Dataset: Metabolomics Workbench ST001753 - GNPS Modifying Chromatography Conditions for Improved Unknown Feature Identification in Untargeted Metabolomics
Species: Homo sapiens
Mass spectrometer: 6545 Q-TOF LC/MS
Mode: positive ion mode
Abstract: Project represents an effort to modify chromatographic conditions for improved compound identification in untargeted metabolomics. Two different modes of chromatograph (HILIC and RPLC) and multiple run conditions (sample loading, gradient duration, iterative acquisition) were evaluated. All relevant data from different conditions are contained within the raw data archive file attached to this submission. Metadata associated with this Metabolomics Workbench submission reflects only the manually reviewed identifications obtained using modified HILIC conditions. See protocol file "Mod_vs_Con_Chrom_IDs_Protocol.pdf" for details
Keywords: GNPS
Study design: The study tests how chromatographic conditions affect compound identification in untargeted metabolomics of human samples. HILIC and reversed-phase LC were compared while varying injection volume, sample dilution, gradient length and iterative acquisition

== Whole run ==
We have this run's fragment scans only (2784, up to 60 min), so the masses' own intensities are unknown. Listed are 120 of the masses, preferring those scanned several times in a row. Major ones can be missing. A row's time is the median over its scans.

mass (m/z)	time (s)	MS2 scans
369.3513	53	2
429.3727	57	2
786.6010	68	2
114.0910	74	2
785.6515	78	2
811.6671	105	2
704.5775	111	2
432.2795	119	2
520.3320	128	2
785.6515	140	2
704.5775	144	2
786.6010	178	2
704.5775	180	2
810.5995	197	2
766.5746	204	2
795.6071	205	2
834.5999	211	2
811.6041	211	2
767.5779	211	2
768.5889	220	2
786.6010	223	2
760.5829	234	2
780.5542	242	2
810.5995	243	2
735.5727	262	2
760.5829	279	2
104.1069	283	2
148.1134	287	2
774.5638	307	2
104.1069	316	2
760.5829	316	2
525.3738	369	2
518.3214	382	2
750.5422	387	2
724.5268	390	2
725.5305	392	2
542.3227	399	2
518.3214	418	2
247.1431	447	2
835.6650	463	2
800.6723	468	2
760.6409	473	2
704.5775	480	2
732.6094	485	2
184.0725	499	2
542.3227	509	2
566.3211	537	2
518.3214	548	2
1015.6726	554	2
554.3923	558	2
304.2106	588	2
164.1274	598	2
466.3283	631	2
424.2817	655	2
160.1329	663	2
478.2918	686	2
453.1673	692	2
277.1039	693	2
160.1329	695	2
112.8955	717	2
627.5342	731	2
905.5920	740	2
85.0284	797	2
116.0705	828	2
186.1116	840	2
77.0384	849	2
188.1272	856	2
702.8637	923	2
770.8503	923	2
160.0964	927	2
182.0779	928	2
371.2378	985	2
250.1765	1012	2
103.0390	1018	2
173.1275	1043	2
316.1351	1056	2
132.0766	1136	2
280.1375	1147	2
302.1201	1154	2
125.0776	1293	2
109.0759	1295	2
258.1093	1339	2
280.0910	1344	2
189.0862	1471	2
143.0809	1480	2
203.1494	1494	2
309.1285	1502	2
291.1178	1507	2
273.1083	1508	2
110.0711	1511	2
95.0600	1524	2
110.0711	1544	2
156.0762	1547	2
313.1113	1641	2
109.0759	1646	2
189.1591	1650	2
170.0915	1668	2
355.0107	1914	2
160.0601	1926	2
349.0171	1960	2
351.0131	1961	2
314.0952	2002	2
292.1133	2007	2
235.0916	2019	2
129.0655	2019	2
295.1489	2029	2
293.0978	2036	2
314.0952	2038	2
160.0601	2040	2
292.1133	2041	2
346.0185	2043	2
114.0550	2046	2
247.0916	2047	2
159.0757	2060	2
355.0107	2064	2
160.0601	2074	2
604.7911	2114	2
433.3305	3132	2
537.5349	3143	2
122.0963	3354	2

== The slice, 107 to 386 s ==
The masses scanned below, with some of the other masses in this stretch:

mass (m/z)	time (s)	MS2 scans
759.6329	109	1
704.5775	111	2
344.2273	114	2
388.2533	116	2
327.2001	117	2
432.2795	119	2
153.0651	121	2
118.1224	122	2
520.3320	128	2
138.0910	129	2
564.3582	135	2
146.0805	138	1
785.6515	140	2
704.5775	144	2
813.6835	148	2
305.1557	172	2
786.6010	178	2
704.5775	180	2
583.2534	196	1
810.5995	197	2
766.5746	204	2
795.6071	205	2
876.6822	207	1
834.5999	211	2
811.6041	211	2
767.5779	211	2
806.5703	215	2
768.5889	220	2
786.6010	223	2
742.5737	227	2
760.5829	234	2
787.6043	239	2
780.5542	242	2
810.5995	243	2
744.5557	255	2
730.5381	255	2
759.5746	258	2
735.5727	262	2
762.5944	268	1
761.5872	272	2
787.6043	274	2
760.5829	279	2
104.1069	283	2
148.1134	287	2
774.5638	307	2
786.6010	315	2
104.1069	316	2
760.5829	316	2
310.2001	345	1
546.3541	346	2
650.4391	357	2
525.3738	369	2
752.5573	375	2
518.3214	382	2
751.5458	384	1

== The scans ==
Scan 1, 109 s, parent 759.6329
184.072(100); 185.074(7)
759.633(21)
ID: sphingomyelin; SM 38:1;O2; C43H87N2O6P; [M+H]+.
Assigned peaks:
- 184.072 = C5H15NO4P+
- 759.633 = C43H88N2O6P+ (precursor)

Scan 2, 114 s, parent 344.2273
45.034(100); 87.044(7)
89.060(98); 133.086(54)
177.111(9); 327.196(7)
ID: heptaethylene glycol, OCCOCCOCCOCCOCCOCCOCCO or a close isomer (C14H30O8, [M+NH4]+). (p = 0.95).
Possible structures for C14H30O8 [M+NH4]+ (probability):
- heptaethylene glycol, OCCOCCOCCOCCOCCOCCOCCO: 0.48
- not listed: 0.52
Assigned peaks:
- 45.034 = C2H5O+
- 87.044 = C4H7O2+
- 89.060 = C4H9O2+
- 133.086 = C6H13O3+
- 177.111 = C8H17O4+

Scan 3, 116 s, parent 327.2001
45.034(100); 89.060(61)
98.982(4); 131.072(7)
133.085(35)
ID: Likely heptaethylene glycol, OCCOCCOCCOCCOCCOCCOCCO or a close isomer (C14H30O8, [M+H]+). (p = 0.83).
Possible structures for C14H30O8 [M+H]+ (probability):
- heptaethylene glycol, OCCOCCOCCOCCOCCOCCOCCO: 0.46
- not listed: 0.54
Assigned peaks:
- 45.034 = C2H5O+
- 89.060 = C4H9O2+
- 133.085 = C6H13O3+

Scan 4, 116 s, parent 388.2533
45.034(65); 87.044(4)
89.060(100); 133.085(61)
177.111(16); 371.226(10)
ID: Octaethylene glycol, OCCOCCOCCOCCOCCOCCOCCOCCO or a close isomer (C16H34O9, [M+NH4]+). (p = 0.93). Likely class: Organooxygen compounds.
Possible structures for C16H34O9 [M+NH4]+ (probability):
- Octaethylene glycol, OCCOCCOCCOCCOCCOCCOCCOCCO: 0.44
- not listed: 0.56
Assigned peaks:
- 45.034 = C2H5O+
- 87.044 = C4H7O2+
- 89.060 = C4H9O2+
- 133.085 = C6H13O3+
- 177.111 = C8H17O4+
- 371.226 = C16H35O9+ (NH3 lost)

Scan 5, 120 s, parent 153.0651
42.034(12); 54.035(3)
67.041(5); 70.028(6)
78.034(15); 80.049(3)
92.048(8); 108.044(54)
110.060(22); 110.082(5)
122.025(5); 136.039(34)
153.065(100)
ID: Level 3: C7H8N2O2 | [M+H]+ | N1-Methyl-2-pyridone-5-carboxamide or isomer | Cn1cc(C(=N)O)ccc1=O.
Assigned peaks:
- 42.034 = C2H4N+
- 70.028 = C3H4NO+ (C4H5NO lost)
- 78.034 = C5H4N+ (C2H5NO2 lost)
- 80.049 = C5H6N+ (C2H3NO2 lost)
- 92.048 = C6H6N+ (CH3NO2 lost)
- 108.044 = C6H6NO+ (CH3NO lost)
- 110.060 = C6H8NO+ (HNCO lost)
- 136.039 = C7H6NO2+ (NH3 lost)
- 153.065 = C7H9N2O2+ (precursor)

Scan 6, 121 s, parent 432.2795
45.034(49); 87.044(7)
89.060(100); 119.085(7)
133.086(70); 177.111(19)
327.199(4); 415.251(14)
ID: Nonaethylene glycol, OCCOCCOCCOCCOCCOCCOCCOCCOCCO or a close isomer (C18H38O10, [M+NH4]+). (p = 0.92).
Possible structures for C18H38O10 [M+NH4]+ (probability):
- Nonaethylene glycol, OCCOCCOCCOCCOCCOCCOCCOCCOCCO: 0.43
- not listed: 0.57
Assigned peaks:
- 45.034 = C2H5O+
- 87.044 = C4H7O2+
- 89.060 = C4H9O2+
- 119.085 = C9H11+
- 133.086 = C6H13O3+
- 177.111 = C8H17O4+
- 327.199 = C14H31O8+
- 415.251 = C18H39O10+ (NH3 lost)

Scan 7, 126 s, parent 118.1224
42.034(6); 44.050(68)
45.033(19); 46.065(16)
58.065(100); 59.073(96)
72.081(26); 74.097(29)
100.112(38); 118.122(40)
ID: [M+H]+ of C6H15NO. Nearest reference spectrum N,N-Diethylethanolamine, CCN(CC)CCO; the fit is partial, so an isomer is as likely.
Assigned peaks:
- 44.050 = C2H6N+ (C4H10O lost)
- 45.033 = C2H5O+ (C4H11N lost)
- 46.065 = C2H8N+ (C4H8O lost)
- 58.065 = C3H8N+ (C3H8O lost)
- 72.081 = C4H10N+ (C2H6O lost)
- 74.097 = C4H12N+ (C2H4O lost)
- 100.112 = C6H14N+ (H2O lost)
- 118.122 = C6H16NO+ (precursor)

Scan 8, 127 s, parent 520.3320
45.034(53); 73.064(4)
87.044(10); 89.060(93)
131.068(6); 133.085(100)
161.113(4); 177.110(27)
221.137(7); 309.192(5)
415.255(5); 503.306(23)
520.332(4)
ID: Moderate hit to undecaethylene glycol, OCCOCCOCCOCCOCCOCCOCCOCCOCCOCCOCCO; C22H46O12 as [M+NH4]+. The formula is firmer than the structure.
Assigned peaks:
- 73.064 = C4H9O+
- 87.044 = C4H7O2+
- 89.060 = C4H9O2+
- 133.085 = C6H13O3+
- 221.137 = C10H21O5+
- 503.306 = C22H47O12+ (NH3 lost)
- 520.332 = C22H50NO12+ (precursor)

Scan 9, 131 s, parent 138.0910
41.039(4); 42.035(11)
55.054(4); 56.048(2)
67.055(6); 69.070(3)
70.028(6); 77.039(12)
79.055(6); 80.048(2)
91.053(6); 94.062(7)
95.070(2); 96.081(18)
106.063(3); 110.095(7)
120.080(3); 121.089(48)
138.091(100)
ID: C8H12NO+; most likely C8H11NO as [M+H]+. No structure assigned. (p = 0.70).
Possible structures (probability):
- 2,4,6-Trimethylpyridine 1-oxide, Cc1cc(C)[n+]([O-])c(C)c1 as [M+H]+: 0.25
- 1-hydroxy-2,4,5-trimethylpyridin-1-ium, Cc1cc(C)[n+](O)cc1C as [M]+: 0.13
- 1-hydroxy-2,3,6-trimethylpyridin-1-ium, Cc1ccc(C)[n+](O)c1C as [M]+: 0.09
- 1-hydroxy-2,3,4-trimethylpyridin-1-ium, Cc1cc[n+](O)c(C)c1C as [M]+: 0.07
- 2,3,5-trimethyl-1-oxidopyridin-1-ium, Cc1cc(C)c(C)[n+]([O-])c1 as [M+H]+: 0.04
- not listed: 0.42
Assigned peaks:
- 41.039 = C3H5+ (C5H7NO lost)
- 55.054 = C4H7+ (C4H5NO lost)
- 56.048 = C3H6N+ (C5H6O lost)
- 67.055 = C5H7+ (C3H5NO lost)
- 69.070 = C5H9+ (C3H3NO lost)
- 70.028 = C3H4NO+ (C5H8 lost)
- 77.039 = C6H5+ (C2H7NO lost)
- 79.055 = C6H7+ (C2H5NO lost)
- 91.053 = C7H7+ (CH5NO lost)
- 96.081 = C6H10N+ (C2H2O lost)
- 120.080 = C8H10N+ (H2O lost)
- 121.089 = C8H11N+•
- 138.091 = C8H12NO+ (precursor)

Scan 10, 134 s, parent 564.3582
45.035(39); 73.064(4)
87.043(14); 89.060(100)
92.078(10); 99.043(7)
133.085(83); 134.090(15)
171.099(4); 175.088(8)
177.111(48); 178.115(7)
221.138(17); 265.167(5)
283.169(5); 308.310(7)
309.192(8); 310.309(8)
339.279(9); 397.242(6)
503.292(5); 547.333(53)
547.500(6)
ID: Tentative: dodecaethylene glycol (C24H50O13, [M+NH4]+), OCCOCCOCCOCCOCCOCCOCCOCCOCCOCCOCCOCCO, or a close isomer.
Assigned peaks:
- 73.064 = C4H9O+
- 87.043 = C4H7O2+
- 89.060 = C4H9O2+
- 133.085 = C6H13O3+
- 177.111 = C8H17O4+
- 221.138 = C10H21O5+
- 547.333 = C24H51O13+ (NH3 lost)

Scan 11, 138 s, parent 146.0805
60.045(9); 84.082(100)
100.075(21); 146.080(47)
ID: C6H12NO3+; most likely C6H11NO3 as [M+H]+. No structure assigned. (p = 0.94).
Assigned peaks:
- 60.045 = C2H6NO+ (C4H6O2 lost)
- 84.082 = C5H10N+ (CH2O3 lost)
- 100.075 = C5H10NO+ (CH2O2 lost)
- 146.080 = C6H12NO3+ (precursor)

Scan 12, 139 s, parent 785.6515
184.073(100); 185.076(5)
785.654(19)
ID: [M+H]+ of SM 40:2;O2, C45H89N2O6P (rule-based lipid annotation).
Assigned peaks:
- 184.073 = C5H15NO4P+
- 785.654 = C45H90N2O6P+ (precursor)

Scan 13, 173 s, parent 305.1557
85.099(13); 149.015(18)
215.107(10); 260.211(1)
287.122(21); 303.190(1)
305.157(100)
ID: Tentative composition C12H26NaO7+. This ion alone may not settle the call.

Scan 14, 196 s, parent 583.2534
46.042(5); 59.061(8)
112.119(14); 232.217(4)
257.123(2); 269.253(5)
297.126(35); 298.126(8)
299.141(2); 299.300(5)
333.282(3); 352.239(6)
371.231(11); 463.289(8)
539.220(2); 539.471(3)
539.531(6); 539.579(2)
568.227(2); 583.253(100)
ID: Tentative composition C33H35N4O6+.

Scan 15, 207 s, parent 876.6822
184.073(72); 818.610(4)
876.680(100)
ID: C52H95NO7P+; most likely C52H94NO7P as [M+H]+. No structure assigned. (p = 0.82).
Assigned peaks:
- 184.073 = C5H15NO4P+
- 876.680 = C52H95NO7P+ (precursor)

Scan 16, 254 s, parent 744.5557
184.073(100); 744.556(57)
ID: C41H79NO8P+; most likely C41H78NO8P as [M+H]+. No structure assigned. (p = 1.00).
Assigned peaks:
- 184.073 = C5H15NO4P+
- 744.556 = C41H79NO8P+ (precursor)

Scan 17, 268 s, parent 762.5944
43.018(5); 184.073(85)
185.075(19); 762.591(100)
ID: Level 3: PC 34:0 | C42H84NO8P | [M+H]+.
Assigned peaks:
- 43.018 = C2H3O+
- 184.073 = C5H15NO4P+
- 762.591 = C42H85NO8P+ (precursor)

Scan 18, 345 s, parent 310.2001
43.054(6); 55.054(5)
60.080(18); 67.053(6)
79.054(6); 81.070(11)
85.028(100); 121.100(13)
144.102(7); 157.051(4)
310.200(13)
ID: Tentatively the lipid CAR 10:3 (C17H27NO4, [M+H]+). (p = 0.61).
Assigned peaks:
- 43.054 = C3H7+
- 55.054 = C4H7+
- 60.080 = C3H10N+
- 67.053 = C5H7+
- 79.054 = C6H7+
- 81.070 = C6H9+
- 85.028 = C4H5O2+
- 121.100 = C9H13+
- 144.102 = C7H14NO2+
- 310.200 = C17H28NO4+ (precursor)

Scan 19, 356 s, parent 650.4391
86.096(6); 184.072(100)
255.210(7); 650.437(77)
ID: Tentatively the lipid PC 25:1;O (C33H65NO9P, [M]+). (p = 0.67).
Assigned peaks:
- 86.096 = C5H12N+
- 184.072 = C5H15NO4P+
- 255.210 = C19H27+
- 650.437 = C33H65NO9P+ (precursor)

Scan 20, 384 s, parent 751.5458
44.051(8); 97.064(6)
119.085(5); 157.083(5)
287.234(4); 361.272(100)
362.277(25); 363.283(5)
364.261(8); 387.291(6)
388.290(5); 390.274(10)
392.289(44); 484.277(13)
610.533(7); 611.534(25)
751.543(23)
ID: Likely the lipid PE O-38:6 (C43H76NO7P, [M+H]+). What was isolated is the M+1 isotope of that ion. (p = 0.73)

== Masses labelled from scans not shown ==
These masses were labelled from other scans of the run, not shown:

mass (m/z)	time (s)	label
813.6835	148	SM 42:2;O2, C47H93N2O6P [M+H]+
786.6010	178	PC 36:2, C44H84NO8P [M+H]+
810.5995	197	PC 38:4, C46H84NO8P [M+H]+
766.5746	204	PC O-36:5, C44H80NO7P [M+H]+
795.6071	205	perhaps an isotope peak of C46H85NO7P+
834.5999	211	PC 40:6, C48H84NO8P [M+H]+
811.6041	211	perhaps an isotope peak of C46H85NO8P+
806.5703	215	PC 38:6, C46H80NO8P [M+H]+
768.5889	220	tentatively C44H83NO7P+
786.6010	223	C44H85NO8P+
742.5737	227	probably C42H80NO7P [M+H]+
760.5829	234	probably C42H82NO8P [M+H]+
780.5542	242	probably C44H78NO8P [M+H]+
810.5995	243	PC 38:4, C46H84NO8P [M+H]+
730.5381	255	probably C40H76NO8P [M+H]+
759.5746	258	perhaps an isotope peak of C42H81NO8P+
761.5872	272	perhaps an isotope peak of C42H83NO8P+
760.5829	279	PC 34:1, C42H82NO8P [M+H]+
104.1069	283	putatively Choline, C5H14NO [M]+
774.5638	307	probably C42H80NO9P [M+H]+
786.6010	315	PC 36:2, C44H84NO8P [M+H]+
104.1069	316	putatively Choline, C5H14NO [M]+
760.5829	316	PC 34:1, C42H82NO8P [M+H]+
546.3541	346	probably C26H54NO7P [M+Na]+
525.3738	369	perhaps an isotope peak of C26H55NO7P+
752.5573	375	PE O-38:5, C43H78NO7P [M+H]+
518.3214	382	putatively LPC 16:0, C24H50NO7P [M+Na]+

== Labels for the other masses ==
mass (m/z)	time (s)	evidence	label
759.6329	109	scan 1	SM 38:1;O2, C43H87N2O6P [M+H]+
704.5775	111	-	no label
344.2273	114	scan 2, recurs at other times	heptaethylene glycol or an isomer, C14H30O8 [M+NH4]+, usually a lab contaminant (perhaps background, or a peak's tail)
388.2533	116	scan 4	Octaethylene glycol or an isomer, C16H34O9 [M+NH4]+, usually a lab contaminant
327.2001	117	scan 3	likely heptaethylene glycol or an isomer, C14H30O8 [M+H]+, usually a lab contaminant
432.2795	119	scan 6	Nonaethylene glycol or an isomer, C18H38O10 [M+NH4]+, usually a lab contaminant
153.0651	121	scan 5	tentatively N1-Methyl-2-pyridone-5-carboxamide or an isomer, C7H8N2O2 [M+H]+
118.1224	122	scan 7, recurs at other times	tentatively N,N-Diethylethanolamine or an isomer, C6H15NO [M+H]+, usually a lab contaminant (perhaps background, or a peak's tail)
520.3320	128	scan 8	tentatively undecaethylene glycol or an isomer, C22H46O12 [M+NH4]+, usually a lab contaminant
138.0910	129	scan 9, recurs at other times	probably C8H11NO [M+H]+ (perhaps background, or a peak's tail)
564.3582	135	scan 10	tentatively dodecaethylene glycol or an isomer, C24H50O13 [M+NH4]+, usually a lab contaminant
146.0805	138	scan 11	probably C6H11NO3 [M+H]+
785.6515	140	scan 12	SM 40:2;O2, C45H89N2O6P [M+H]+
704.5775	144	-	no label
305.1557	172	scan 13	tentatively C12H26NaO7+
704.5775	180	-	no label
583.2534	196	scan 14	tentatively C33H35N4O6+
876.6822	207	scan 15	probably C52H94NO7P [M+H]+
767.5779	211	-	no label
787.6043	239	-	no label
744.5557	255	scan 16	probably C41H78NO8P [M+H]+
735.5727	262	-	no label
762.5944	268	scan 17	PC 34:0, C42H84NO8P [M+H]+
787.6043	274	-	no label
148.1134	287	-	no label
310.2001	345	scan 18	tentatively CAR 10:3, C17H27NO4 [M+H]+
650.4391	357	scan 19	tentatively PC 25:1;O, C33H65NO9P [M]+
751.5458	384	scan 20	perhaps an isotope peak of C43H77NO7P+